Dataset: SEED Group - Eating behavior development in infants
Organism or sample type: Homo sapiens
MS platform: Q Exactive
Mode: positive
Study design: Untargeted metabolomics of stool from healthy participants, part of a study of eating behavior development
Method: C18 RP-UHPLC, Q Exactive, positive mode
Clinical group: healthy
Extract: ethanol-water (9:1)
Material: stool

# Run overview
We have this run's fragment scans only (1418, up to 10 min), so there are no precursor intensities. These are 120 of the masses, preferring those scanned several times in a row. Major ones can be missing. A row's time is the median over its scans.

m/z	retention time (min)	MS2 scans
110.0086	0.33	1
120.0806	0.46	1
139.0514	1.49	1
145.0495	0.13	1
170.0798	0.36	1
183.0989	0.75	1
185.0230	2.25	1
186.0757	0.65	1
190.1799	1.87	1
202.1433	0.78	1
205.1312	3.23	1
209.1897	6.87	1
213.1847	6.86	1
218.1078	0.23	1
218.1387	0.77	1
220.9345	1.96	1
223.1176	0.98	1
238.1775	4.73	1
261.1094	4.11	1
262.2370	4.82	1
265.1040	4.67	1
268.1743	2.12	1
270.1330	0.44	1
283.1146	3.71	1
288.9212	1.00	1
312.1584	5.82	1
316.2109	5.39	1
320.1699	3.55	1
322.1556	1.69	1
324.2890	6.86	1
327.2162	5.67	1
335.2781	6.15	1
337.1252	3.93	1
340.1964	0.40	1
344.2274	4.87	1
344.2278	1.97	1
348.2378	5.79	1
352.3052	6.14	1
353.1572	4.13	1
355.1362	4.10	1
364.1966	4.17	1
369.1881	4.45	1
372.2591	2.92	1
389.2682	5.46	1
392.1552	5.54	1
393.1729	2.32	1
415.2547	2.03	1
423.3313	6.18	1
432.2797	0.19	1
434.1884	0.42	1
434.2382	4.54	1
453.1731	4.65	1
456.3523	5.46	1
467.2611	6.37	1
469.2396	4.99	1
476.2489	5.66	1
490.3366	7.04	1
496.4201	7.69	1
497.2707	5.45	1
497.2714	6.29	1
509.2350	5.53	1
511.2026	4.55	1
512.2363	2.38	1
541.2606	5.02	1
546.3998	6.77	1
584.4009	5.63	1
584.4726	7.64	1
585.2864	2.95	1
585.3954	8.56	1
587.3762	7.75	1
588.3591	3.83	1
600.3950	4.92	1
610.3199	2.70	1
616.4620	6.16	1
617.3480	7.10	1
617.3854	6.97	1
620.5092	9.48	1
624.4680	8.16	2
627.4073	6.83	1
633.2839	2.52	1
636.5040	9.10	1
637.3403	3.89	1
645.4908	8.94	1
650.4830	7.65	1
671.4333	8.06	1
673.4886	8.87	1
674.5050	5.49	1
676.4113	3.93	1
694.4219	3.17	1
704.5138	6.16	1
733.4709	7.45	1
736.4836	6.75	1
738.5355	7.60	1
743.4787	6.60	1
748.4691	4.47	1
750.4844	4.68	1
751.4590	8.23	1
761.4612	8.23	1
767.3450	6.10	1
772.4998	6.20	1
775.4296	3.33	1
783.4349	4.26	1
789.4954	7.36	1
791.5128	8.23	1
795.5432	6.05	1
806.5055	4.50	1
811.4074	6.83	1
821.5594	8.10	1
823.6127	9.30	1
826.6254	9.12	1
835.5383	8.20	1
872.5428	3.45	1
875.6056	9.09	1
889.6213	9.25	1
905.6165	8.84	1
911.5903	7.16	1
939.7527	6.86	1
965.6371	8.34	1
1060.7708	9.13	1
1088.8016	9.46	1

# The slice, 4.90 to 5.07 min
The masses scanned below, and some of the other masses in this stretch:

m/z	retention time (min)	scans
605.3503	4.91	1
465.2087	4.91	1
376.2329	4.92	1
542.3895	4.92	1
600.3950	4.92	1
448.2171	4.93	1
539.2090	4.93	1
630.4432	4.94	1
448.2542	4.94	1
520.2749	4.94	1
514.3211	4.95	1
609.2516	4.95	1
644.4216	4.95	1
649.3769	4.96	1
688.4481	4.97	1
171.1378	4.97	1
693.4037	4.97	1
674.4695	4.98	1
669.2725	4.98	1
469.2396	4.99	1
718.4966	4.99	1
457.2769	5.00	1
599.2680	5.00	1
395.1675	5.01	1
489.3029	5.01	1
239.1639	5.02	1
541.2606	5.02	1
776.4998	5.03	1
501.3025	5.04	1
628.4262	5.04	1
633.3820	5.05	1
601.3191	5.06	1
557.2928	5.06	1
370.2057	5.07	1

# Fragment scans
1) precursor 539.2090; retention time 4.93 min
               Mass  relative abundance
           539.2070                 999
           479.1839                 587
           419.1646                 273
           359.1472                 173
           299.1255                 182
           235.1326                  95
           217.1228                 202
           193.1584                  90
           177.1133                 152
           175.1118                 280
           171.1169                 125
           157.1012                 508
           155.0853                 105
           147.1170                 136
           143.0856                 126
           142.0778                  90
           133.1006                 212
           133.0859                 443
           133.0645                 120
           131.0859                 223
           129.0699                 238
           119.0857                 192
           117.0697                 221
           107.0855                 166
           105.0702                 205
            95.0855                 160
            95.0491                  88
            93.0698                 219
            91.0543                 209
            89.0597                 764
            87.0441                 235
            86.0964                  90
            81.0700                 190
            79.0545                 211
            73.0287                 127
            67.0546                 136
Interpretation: Losses from the precursor: C6H12O6 to 359.1472. By mass alone: 171.1169 C13H15+, 157.1012 C12H13+, 155.0853 C12H11+, 147.1170 C11H15+, 143.0856 C11H11+, 131.0859 C10H11+, 129.0699 C10H9+, 119.0857 C9H11+, 117.0697 C9H9+, 107.0855 C8H11+, 105.0702 C8H9+, 95.0855 C7H11+, 93.0698 C7H9+, 91.0543 C7H7+, 89.0597 C4H9O2+, 87.0441 C4H7O2+, 86.0964 C5H12N+, 81.0700 C6H9+, 79.0545 C6H7+, 73.0287 C3H5O2+, 67.0546 C5H7+. Often a marker: 91.0543 (benzyl or tropylium), 89.0597 (polyethylene glycol unit); isomers are possible. No confident formula. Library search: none.

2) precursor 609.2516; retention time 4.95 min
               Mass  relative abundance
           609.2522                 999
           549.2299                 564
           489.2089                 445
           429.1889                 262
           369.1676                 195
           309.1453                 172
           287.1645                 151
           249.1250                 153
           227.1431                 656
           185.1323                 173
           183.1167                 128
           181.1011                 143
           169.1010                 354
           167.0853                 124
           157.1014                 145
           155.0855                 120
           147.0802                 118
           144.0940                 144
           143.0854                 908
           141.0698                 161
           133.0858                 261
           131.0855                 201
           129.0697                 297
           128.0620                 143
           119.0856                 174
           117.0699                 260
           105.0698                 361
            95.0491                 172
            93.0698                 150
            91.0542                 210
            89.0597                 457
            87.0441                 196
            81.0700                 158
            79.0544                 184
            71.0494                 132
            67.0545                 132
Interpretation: Ion C28H42NaO13+, likely [M+Na]+ of C28H42O13; structure open.
Fragment ions: m/z 67.0545 C5H7+; m/z 71.0494 C4H7O+; m/z 79.0544 C6H7+; m/z 81.0700 C6H9+; m/z 87.0441 C4H7O2+; m/z 89.0597 C4H9O2+; m/z 91.0542 C7H7+; m/z 93.0698 C7H9+; m/z 95.0491 C6H7O+; m/z 105.0698 C8H9+; m/z 117.0699 C9H9+; m/z 119.0856 C9H11+; m/z 128.0620 C10H8+•; m/z 129.0697 C10H9+; m/z 131.0855 C10H11+; m/z 141.0698 C11H9+; m/z 143.0854 C11H11+; m/z 144.0940 C11H12+•; m/z 147.0802 C10H11O+; m/z 155.0855 C12H11+; m/z 157.1014 C12H13+; m/z 167.0853 C13H11+; m/z 169.1010 C13H13+; m/z 181.1011 C14H13+; m/z 183.1167 C14H15+; m/z 185.1323 C14H17+; m/z 227.1431 C16H19O+; m/z 249.1250 C16H18NaO+; m/z 287.1645 C18H23O3+; m/z 309.1453 C18H22NaO3+; m/z 369.1676 C20H26NaO5+; m/z 429.1889 C22H30NaO7+; m/z 549.2299 C26H38NaO11+; m/z 609.2522 C28H42NaO13+ precursor

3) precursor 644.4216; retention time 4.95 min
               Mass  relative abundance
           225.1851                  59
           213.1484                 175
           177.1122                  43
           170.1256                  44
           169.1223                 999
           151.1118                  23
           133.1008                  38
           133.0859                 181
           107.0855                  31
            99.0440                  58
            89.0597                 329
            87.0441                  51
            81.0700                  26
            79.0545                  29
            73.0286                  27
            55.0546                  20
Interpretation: Ion C30H62NO13+, likely [M+NH4]+ of C30H58O13; structure open.
Fragment ions: m/z 87.0441 C4H7O2+; m/z 89.0597 C4H9O2+; m/z 99.0440 C5H7O2+; m/z 169.1223 C10H17O2+; m/z 177.1122 C8H17O4+; m/z 213.1484 C12H21O3+; m/z 225.1851 C14H25O2+

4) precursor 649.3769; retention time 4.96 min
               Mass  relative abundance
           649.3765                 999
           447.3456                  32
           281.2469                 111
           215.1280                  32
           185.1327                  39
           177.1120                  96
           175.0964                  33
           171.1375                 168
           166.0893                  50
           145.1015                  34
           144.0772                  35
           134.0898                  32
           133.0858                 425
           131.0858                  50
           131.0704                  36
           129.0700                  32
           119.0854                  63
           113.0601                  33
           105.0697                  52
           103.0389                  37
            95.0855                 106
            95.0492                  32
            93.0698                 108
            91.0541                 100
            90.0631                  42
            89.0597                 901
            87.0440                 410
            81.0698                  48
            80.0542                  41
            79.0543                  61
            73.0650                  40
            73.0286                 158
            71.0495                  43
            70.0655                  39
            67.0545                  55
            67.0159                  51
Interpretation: Appears at about the same time as scan 3, and the two masses fit one molecule, C30H58O13, as [M+NH4]+ there and [M+Na]+ here. The ion is then C30H58NaO13+.
Fragment ions: m/z 67.0159 C2H4NaO+; m/z 67.0545 C5H7+; m/z 71.0495 C4H7O+; m/z 73.0286 C3H5O2+; m/z 73.0650 C4H9O+; m/z 79.0543 C6H7+; m/z 81.0698 C6H9+; m/z 87.0440 C4H7O2+; m/z 89.0597 C4H9O2+; m/z 91.0541 C7H7+; m/z 93.0698 C7H9+; m/z 95.0855 C7H11+; m/z 103.0389 C4H7O3+; m/z 105.0697 C8H9+; m/z 119.0854 C9H11+; m/z 131.0858 C10H11+; m/z 171.1375 C10H19O2+; m/z 177.1120 C8H17O4+; m/z 185.1327 C14H17+; m/z 281.2469 C18H33O2+; m/z 649.3765 C30H58NaO13+ precursor

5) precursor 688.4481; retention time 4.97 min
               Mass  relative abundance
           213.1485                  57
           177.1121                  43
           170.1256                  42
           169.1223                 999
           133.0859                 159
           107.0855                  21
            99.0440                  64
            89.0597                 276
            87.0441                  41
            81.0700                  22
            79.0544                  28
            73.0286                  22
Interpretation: Tentative composition C32H66NO14+.
Fragment ions: m/z 87.0441 C4H7O2+; m/z 89.0597 C4H9O2+; m/z 99.0440 C5H7O2+; m/z 169.1223 C10H17O2+; m/z 177.1121 C8H17O4+; m/z 213.1485 C12H21O3+

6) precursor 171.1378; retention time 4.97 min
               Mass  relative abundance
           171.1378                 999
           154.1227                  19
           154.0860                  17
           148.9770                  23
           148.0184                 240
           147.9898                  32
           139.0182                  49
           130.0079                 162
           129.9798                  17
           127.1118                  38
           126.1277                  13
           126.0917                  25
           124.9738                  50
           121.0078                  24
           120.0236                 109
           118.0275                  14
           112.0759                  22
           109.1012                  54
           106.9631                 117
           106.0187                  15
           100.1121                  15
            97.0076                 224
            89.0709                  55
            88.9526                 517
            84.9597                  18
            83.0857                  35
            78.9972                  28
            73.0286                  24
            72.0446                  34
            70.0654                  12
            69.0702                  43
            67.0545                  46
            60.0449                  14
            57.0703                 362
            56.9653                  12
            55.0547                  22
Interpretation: Ion formula C10H19O2+; adduct and structure open. Much of the strong signal is not assigned to this ion.

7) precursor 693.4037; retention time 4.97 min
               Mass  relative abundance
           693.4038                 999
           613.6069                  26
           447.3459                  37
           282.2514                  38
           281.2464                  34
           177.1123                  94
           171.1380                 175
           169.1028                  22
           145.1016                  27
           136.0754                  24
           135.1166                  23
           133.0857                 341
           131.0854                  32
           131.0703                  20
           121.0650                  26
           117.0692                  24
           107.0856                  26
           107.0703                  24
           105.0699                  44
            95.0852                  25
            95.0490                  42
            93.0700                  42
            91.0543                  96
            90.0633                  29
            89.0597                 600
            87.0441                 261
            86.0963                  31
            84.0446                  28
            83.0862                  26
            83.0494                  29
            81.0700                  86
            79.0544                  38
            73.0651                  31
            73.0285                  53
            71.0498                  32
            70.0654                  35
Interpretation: [M+Na]+ of C32H62O14; best candidate, uncertain: CCCCCCCCCC(=O)OCCOCCOCCOCCOCCOCCOCCOCCOCCOCCOCC(=O)O. A better scan would help confirm this.
Fragment ions: m/z 71.0498 C4H7O+; m/z 73.0285 C3H5O2+; m/z 73.0651 C4H9O+; m/z 79.0544 C6H7+; m/z 81.0700 C6H9+; m/z 83.0494 C5H7O+; m/z 83.0862 C6H11+; m/z 87.0441 C4H7O2+; m/z 89.0597 C4H9O2+; m/z 91.0543 C7H7+; m/z 93.0700 C7H9+; m/z 95.0490 C6H7O+; m/z 95.0852 C7H11+; m/z 105.0699 C8H9+; m/z 107.0856 C8H11+; m/z 117.0692 C9H9+; m/z 121.0650 C8H9O+; m/z 131.0854 C10H11+; m/z 145.1016 C11H13+; m/z 171.1380 C10H19O2+; m/z 177.1123 C8H17O4+; m/z 447.3459 C26H48NaO4+; m/z 693.4038 C32H62NaO14+ precursor
Ranked candidates for C32H62O14 [M+Na]+: CCCCCCCCCC(=O)OCCOCCOCCOCCOCCOCCOCCOCCOCCOCCOCC(=O)O (0.52); none of these (0.48)

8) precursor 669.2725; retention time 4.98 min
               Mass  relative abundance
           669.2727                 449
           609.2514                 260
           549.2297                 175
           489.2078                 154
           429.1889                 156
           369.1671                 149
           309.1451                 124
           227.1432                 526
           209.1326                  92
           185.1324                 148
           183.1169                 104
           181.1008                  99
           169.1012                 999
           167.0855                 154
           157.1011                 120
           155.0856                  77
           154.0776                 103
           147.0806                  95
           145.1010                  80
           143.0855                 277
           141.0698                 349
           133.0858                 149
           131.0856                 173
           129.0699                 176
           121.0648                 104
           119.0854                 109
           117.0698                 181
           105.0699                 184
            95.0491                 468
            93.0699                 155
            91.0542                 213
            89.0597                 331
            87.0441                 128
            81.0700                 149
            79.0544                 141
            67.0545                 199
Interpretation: Tentative composition C30H46NaO15+. Another ion of the same compound would help confirm this.
Fragment ions: m/z 67.0545 C5H7+; m/z 79.0544 C6H7+; m/z 81.0700 C6H9+; m/z 87.0441 C4H7O2+; m/z 89.0597 C4H9O2+; m/z 91.0542 C7H7+; m/z 93.0699 C7H9+; m/z 95.0491 C6H7O+; m/z 105.0699 C8H9+; m/z 117.0698 C9H9+; m/z 119.0854 C9H11+; m/z 121.0648 C8H9O+; m/z 129.0699 C10H9+; m/z 131.0856 C10H11+; m/z 141.0698 C11H9+; m/z 143.0855 C11H11+; m/z 145.1010 C11H13+; m/z 147.0806 C10H11O+; m/z 154.0776 C12H10+•; m/z 155.0856 C12H11+; m/z 157.1011 C12H13+; m/z 167.0855 C13H11+; m/z 169.1012 C13H13+; m/z 181.1008 C14H13+; m/z 183.1169 C14H15+; m/z 185.1324 C14H17+; m/z 209.1326 C16H17+; m/z 227.1432 C16H19O+; m/z 309.1451 C18H22NaO3+; m/z 369.1671 C20H26NaO5+; m/z 429.1889 C22H30NaO7+; m/z 489.2078 C24H34NaO9+; m/z 609.2514 C28H42NaO13+; m/z 669.2727 C30H46NaO15+ precursor

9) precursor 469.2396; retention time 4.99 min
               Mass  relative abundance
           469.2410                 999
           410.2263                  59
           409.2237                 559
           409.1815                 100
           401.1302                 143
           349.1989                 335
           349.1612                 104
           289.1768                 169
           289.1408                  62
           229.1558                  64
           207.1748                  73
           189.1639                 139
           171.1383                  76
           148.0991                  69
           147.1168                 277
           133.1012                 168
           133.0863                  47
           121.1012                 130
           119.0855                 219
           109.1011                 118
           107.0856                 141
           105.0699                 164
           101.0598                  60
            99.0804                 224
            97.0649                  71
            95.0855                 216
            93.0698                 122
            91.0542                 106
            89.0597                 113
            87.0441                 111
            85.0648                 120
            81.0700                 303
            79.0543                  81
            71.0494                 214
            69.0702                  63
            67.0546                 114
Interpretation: Tentative composition C22H38NaO9+. Another ion of the same compound would help confirm this.
Fragment ions: m/z 67.0546 C5H7+; m/z 69.0702 C5H9+; m/z 71.0494 C4H7O+; m/z 79.0543 C6H7+; m/z 81.0700 C6H9+; m/z 85.0648 C5H9O+; m/z 87.0441 C4H7O2+; m/z 89.0597 C4H9O2+; m/z 91.0542 C7H7+; m/z 93.0698 C7H9+; m/z 95.0855 C7H11+; m/z 97.0649 C6H9O+; m/z 99.0804 C6H11O+; m/z 101.0598 C5H9O2+; m/z 105.0699 C8H9+; m/z 107.0856 C8H11+; m/z 109.1011 C8H13+; m/z 119.0855 C9H11+; m/z 121.1012 C9H13+; m/z 147.1168 C11H15+; m/z 171.1383 C10H19O2+; m/z 189.1639 C14H21+; m/z 207.1748 C14H23O+; m/z 229.1558 C14H22NaO+; m/z 289.1408 C15H22NaO4+; m/z 289.1768 C16H26NaO3+; m/z 349.1612 C17H26NaO6+; m/z 409.1815 C19H30NaO8+; m/z 409.2237 C22H33O7+; m/z 469.2410 C22H38NaO9+ precursor

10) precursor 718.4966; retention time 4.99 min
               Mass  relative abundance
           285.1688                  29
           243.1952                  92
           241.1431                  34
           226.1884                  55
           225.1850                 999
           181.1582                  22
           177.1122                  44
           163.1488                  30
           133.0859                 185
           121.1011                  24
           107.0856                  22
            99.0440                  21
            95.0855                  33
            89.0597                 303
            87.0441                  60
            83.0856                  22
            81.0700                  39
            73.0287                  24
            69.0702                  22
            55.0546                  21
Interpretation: Tentative composition C34H72NO14+.
Fragment ions: m/z 87.0441 C4H7O2+; m/z 89.0597 C4H9O2+; m/z 177.1122 C8H17O4+; m/z 225.1850 C14H25O2+; m/z 243.1952 C14H27O3+

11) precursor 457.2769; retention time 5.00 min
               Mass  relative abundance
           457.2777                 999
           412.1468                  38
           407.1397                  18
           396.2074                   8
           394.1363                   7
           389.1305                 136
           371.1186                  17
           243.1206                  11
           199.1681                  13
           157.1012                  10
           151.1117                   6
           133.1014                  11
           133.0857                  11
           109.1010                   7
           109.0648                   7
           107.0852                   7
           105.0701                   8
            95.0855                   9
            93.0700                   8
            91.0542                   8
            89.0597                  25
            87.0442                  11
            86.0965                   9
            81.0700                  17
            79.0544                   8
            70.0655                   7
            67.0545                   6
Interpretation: Tentative composition C22H42NaO8+. Another ion of the same compound would help confirm this.

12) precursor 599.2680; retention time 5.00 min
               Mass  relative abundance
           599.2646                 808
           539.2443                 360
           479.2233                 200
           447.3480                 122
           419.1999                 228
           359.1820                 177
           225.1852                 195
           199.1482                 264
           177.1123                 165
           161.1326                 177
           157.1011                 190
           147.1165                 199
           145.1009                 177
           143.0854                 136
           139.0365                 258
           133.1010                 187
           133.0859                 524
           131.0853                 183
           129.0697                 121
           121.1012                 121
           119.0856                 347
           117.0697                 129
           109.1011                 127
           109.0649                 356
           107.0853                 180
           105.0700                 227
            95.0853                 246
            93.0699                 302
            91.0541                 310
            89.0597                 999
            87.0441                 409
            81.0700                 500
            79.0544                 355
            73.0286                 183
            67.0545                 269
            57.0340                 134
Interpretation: By mass alone: 161.1326 C12H17+, 157.1011 C12H13+, 147.1165 C11H15+, 145.1009 C11H13+, 143.0854 C11H11+, 131.0853 C10H11+, 129.0697 C10H9+, 121.1012 C9H13+, 119.0856 C9H11+, 117.0697 C9H9+, 109.1011 C8H13+, 109.0649 C7H9O+, 107.0853 C8H11+, 105.0700 C8H9+, 95.0853 C7H11+, 93.0699 C7H9+, 91.0541 C7H7+, 89.0597 C4H9O2+, 87.0441 C4H7O2+, 81.0700 C6H9+, 79.0544 C6H7+, 73.0286 C3H5O2+, 67.0545 C5H7+, 57.0340 C3H5O+. Often a marker: 91.0541 (benzyl or tropylium), 89.0597 (polyethylene glycol unit); isomers are possible. No confident formula. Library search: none. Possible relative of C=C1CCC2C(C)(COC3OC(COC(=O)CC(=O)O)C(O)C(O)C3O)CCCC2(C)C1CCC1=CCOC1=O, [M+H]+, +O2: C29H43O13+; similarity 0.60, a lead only.

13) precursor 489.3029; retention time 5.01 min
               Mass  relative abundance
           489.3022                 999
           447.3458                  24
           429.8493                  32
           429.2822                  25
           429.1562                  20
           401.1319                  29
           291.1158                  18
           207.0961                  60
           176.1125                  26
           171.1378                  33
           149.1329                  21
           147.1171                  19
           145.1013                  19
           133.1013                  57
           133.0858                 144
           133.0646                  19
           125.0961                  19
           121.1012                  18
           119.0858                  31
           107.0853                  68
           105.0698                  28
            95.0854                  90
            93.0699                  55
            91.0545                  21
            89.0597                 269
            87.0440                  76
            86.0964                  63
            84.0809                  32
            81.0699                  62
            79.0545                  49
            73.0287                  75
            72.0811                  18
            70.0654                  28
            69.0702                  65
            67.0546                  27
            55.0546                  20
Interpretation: By mass alone: 149.1329 C11H17+, 147.1171 C11H15+, 145.1013 C11H13+, 121.1012 C9H13+, 119.0858 C9H11+, 107.0853 C8H11+, 105.0698 C8H9+, 95.0854 C7H11+, 93.0699 C7H9+, 91.0545 C7H7+, 89.0597 C4H9O2+, 87.0440 C4H7O2+, 86.0964 C5H12N+, 84.0809 C5H10N+, 81.0699 C6H9+, 79.0545 C6H7+, 73.0287 C3H5O2+, 72.0811 C4H10N+, 70.0654 C4H8N+, 69.0702 C5H9+, 67.0546 C5H7+, 55.0546 C4H7+. Often a marker: 89.0597 (polyethylene glycol unit), 86.0964 (leucine or isoleucine immonium); isomers are possible. No confident formula. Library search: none.

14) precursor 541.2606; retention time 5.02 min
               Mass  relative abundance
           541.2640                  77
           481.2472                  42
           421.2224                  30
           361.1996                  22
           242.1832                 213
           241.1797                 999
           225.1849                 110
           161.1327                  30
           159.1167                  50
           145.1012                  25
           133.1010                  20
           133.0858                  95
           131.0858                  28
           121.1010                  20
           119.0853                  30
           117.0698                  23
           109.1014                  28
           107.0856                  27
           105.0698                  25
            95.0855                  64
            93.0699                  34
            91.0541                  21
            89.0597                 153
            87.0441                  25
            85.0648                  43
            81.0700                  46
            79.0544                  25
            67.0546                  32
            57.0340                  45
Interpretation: Tentative composition C27H41O11+. A better scan would help confirm this.
Fragment ions: m/z 57.0340 C3H5O+; m/z 81.0700 C6H9+; m/z 85.0648 C5H9O+; m/z 89.0597 C4H9O2+; m/z 95.0855 C7H11+; m/z 159.1167 C12H15+; m/z 225.1849 C14H25O2+; m/z 241.1797 C14H25O3+; m/z 541.2640 C27H41O11+ precursor

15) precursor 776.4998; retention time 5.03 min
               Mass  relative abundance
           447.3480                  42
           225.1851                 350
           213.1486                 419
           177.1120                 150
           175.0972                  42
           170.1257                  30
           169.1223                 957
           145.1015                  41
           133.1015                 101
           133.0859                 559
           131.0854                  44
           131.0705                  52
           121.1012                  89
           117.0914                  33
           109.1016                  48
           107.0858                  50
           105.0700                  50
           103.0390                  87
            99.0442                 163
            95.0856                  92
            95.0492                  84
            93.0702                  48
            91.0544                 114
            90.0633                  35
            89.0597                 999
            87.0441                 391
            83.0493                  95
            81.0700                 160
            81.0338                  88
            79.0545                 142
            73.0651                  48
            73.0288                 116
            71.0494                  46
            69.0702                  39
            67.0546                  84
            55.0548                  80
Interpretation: Ion C36H74NO16+, likely [M+NH4]+ of C36H70O16; structure open.
Fragment ions: m/z 55.0548 C4H7+; m/z 67.0546 C5H7+; m/z 71.0494 C4H7O+; m/z 73.0288 C3H5O2+; m/z 73.0651 C4H9O+; m/z 79.0545 C6H7+; m/z 81.0338 C5H5O+; m/z 81.0700 C6H9+; m/z 83.0493 C5H7O+; m/z 87.0441 C4H7O2+; m/z 89.0597 C4H9O2+; m/z 91.0544 C7H7+; m/z 93.0702 C7H9+; m/z 95.0492 C6H7O+; m/z 95.0856 C7H11+; m/z 99.0442 C5H7O2+; m/z 103.0390 C4H7O3+; m/z 105.0700 C8H9+; m/z 107.0858 C8H11+; m/z 109.1016 C8H13+; m/z 121.1012 C9H13+; m/z 131.0705 C6H11O3+; m/z 131.0854 C10H11+; m/z 145.1015 C11H13+; m/z 169.1223 C10H17O2+; m/z 175.0972 C8H15O4+; m/z 177.1120 C8H17O4+; m/z 213.1486 C12H21O3+; m/z 225.1851 C14H25O2+

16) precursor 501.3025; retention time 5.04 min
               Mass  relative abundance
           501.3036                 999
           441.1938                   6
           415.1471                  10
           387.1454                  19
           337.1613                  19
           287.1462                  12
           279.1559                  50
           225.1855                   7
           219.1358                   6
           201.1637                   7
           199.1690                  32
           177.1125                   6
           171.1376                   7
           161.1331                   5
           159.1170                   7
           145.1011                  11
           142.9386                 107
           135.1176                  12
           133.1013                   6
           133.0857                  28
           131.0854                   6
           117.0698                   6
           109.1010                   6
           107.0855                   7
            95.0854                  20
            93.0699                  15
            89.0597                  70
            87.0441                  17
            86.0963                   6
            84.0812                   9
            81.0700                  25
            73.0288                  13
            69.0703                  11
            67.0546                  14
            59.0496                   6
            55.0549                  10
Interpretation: Tentative composition C21H45N2O11+. Another ion of the same compound would help confirm this.
Fragment ions: m/z 55.0549 C4H7+; m/z 59.0496 C3H7O+; m/z 67.0546 C5H7+; m/z 69.0703 C5H9+; m/z 73.0288 C3H5O2+; m/z 81.0700 C6H9+; m/z 84.0812 C5H10N+; m/z 86.0963 C5H12N+; m/z 87.0441 C4H7O2+; m/z 89.0597 C4H9O2+; m/z 93.0699 C7H9+; m/z 95.0854 C7H11+; m/z 107.0855 C8H11+; m/z 109.1010 C8H13+; m/z 117.0698 C9H9+; m/z 131.0854 C10H11+; m/z 135.1176 C10H15+; m/z 145.1011 C11H13+; m/z 159.1170 C12H15+; m/z 161.1331 C12H17+; m/z 171.1376 C10H19O2+; m/z 177.1125 C8H17O4+; m/z 199.1690 C12H23O2+; m/z 201.1637 C15H21+; m/z 225.1855 C14H25O2+; m/z 279.1559 C11H23N2O6+; m/z 287.1462 C9H23N2O8+; m/z 501.3036 C21H45N2O11+ precursor

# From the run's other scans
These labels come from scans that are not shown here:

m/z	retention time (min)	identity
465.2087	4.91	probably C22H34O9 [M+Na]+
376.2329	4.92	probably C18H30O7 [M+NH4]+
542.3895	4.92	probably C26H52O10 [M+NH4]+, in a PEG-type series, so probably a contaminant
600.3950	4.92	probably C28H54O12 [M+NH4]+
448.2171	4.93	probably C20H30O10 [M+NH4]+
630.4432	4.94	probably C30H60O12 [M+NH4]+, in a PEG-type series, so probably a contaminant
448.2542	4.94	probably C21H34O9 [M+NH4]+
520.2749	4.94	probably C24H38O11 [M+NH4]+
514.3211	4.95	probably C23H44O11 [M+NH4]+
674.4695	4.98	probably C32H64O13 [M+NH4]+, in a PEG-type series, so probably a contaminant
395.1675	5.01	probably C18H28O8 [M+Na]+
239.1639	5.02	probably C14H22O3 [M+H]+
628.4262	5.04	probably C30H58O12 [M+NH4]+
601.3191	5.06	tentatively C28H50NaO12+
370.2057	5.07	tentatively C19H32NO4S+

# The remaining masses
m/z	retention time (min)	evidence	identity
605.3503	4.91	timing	probably [M+Na]+ of the molecule that gives 600.3950 (C28H54O12)
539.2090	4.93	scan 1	unassigned
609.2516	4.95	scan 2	probably C28H42O13 [M+Na]+
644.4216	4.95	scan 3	probably C30H58O13 [M+NH4]+
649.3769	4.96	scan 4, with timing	probably [M+Na]+ of the molecule that gives 644.4216 (C30H58O13)
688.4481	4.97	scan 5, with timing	probably [M+NH4]+ of the molecule that gives 693.4037 (C32H62O14), usually a lab contaminant
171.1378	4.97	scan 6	probably C10H19O2+ (the spectrum may be mixed)
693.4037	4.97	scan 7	tentatively CCCCCCCCCC(=O)OCCOCCOCCOCCOCCOCCOCCOCCOCCOCCOCC(=O)O, C32H62O14 [M+Na]+, usually a lab contaminant
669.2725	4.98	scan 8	tentatively C30H46NaO15+
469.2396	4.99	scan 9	tentatively C22H38NaO9+
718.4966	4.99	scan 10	tentatively C34H72NO14+, in a PEG-type series, so probably a contaminant
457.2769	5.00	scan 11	tentatively C22H42NaO8+
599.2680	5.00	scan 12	unassigned
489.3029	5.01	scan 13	unassigned
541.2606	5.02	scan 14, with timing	tentatively C27H41O11+, though it may just be [M+2Na-H]+ of the molecule that gives 514.3211 (C23H44O11)
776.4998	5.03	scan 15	probably C36H70O16 [M+NH4]+
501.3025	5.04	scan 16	tentatively C21H45N2O11+
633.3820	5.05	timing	probably [M+Na]+ of the molecule that gives 628.4262 (C30H58O12)
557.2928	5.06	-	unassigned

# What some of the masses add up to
- At 4.92 min, 2 masses probably come from one molecule, C28H54O12: 600.3950 [M+NH4]+ and 605.3503 [M+Na]+.
- At 4.95 min, 2 masses probably come from one molecule, C30H58O13: 644.4216 [M+NH4]+ and 649.3769 [M+Na]+.
- At 4.97 min, 2 masses probably come from one molecule, tentatively CCCCCCCCCC(=O)OCCOCCOCCOCCOCCOCCOCCOCCOCCOCCOCC(=O)O (C32H62O14), usually a lab contaminant: 693.4037 [M+Na]+ and 688.4481 [M+NH4]+.
- At 5.04 min, 2 masses probably come from one molecule, C30H58O12: 628.4262 [M+NH4]+ and 633.3820 [M+Na]+.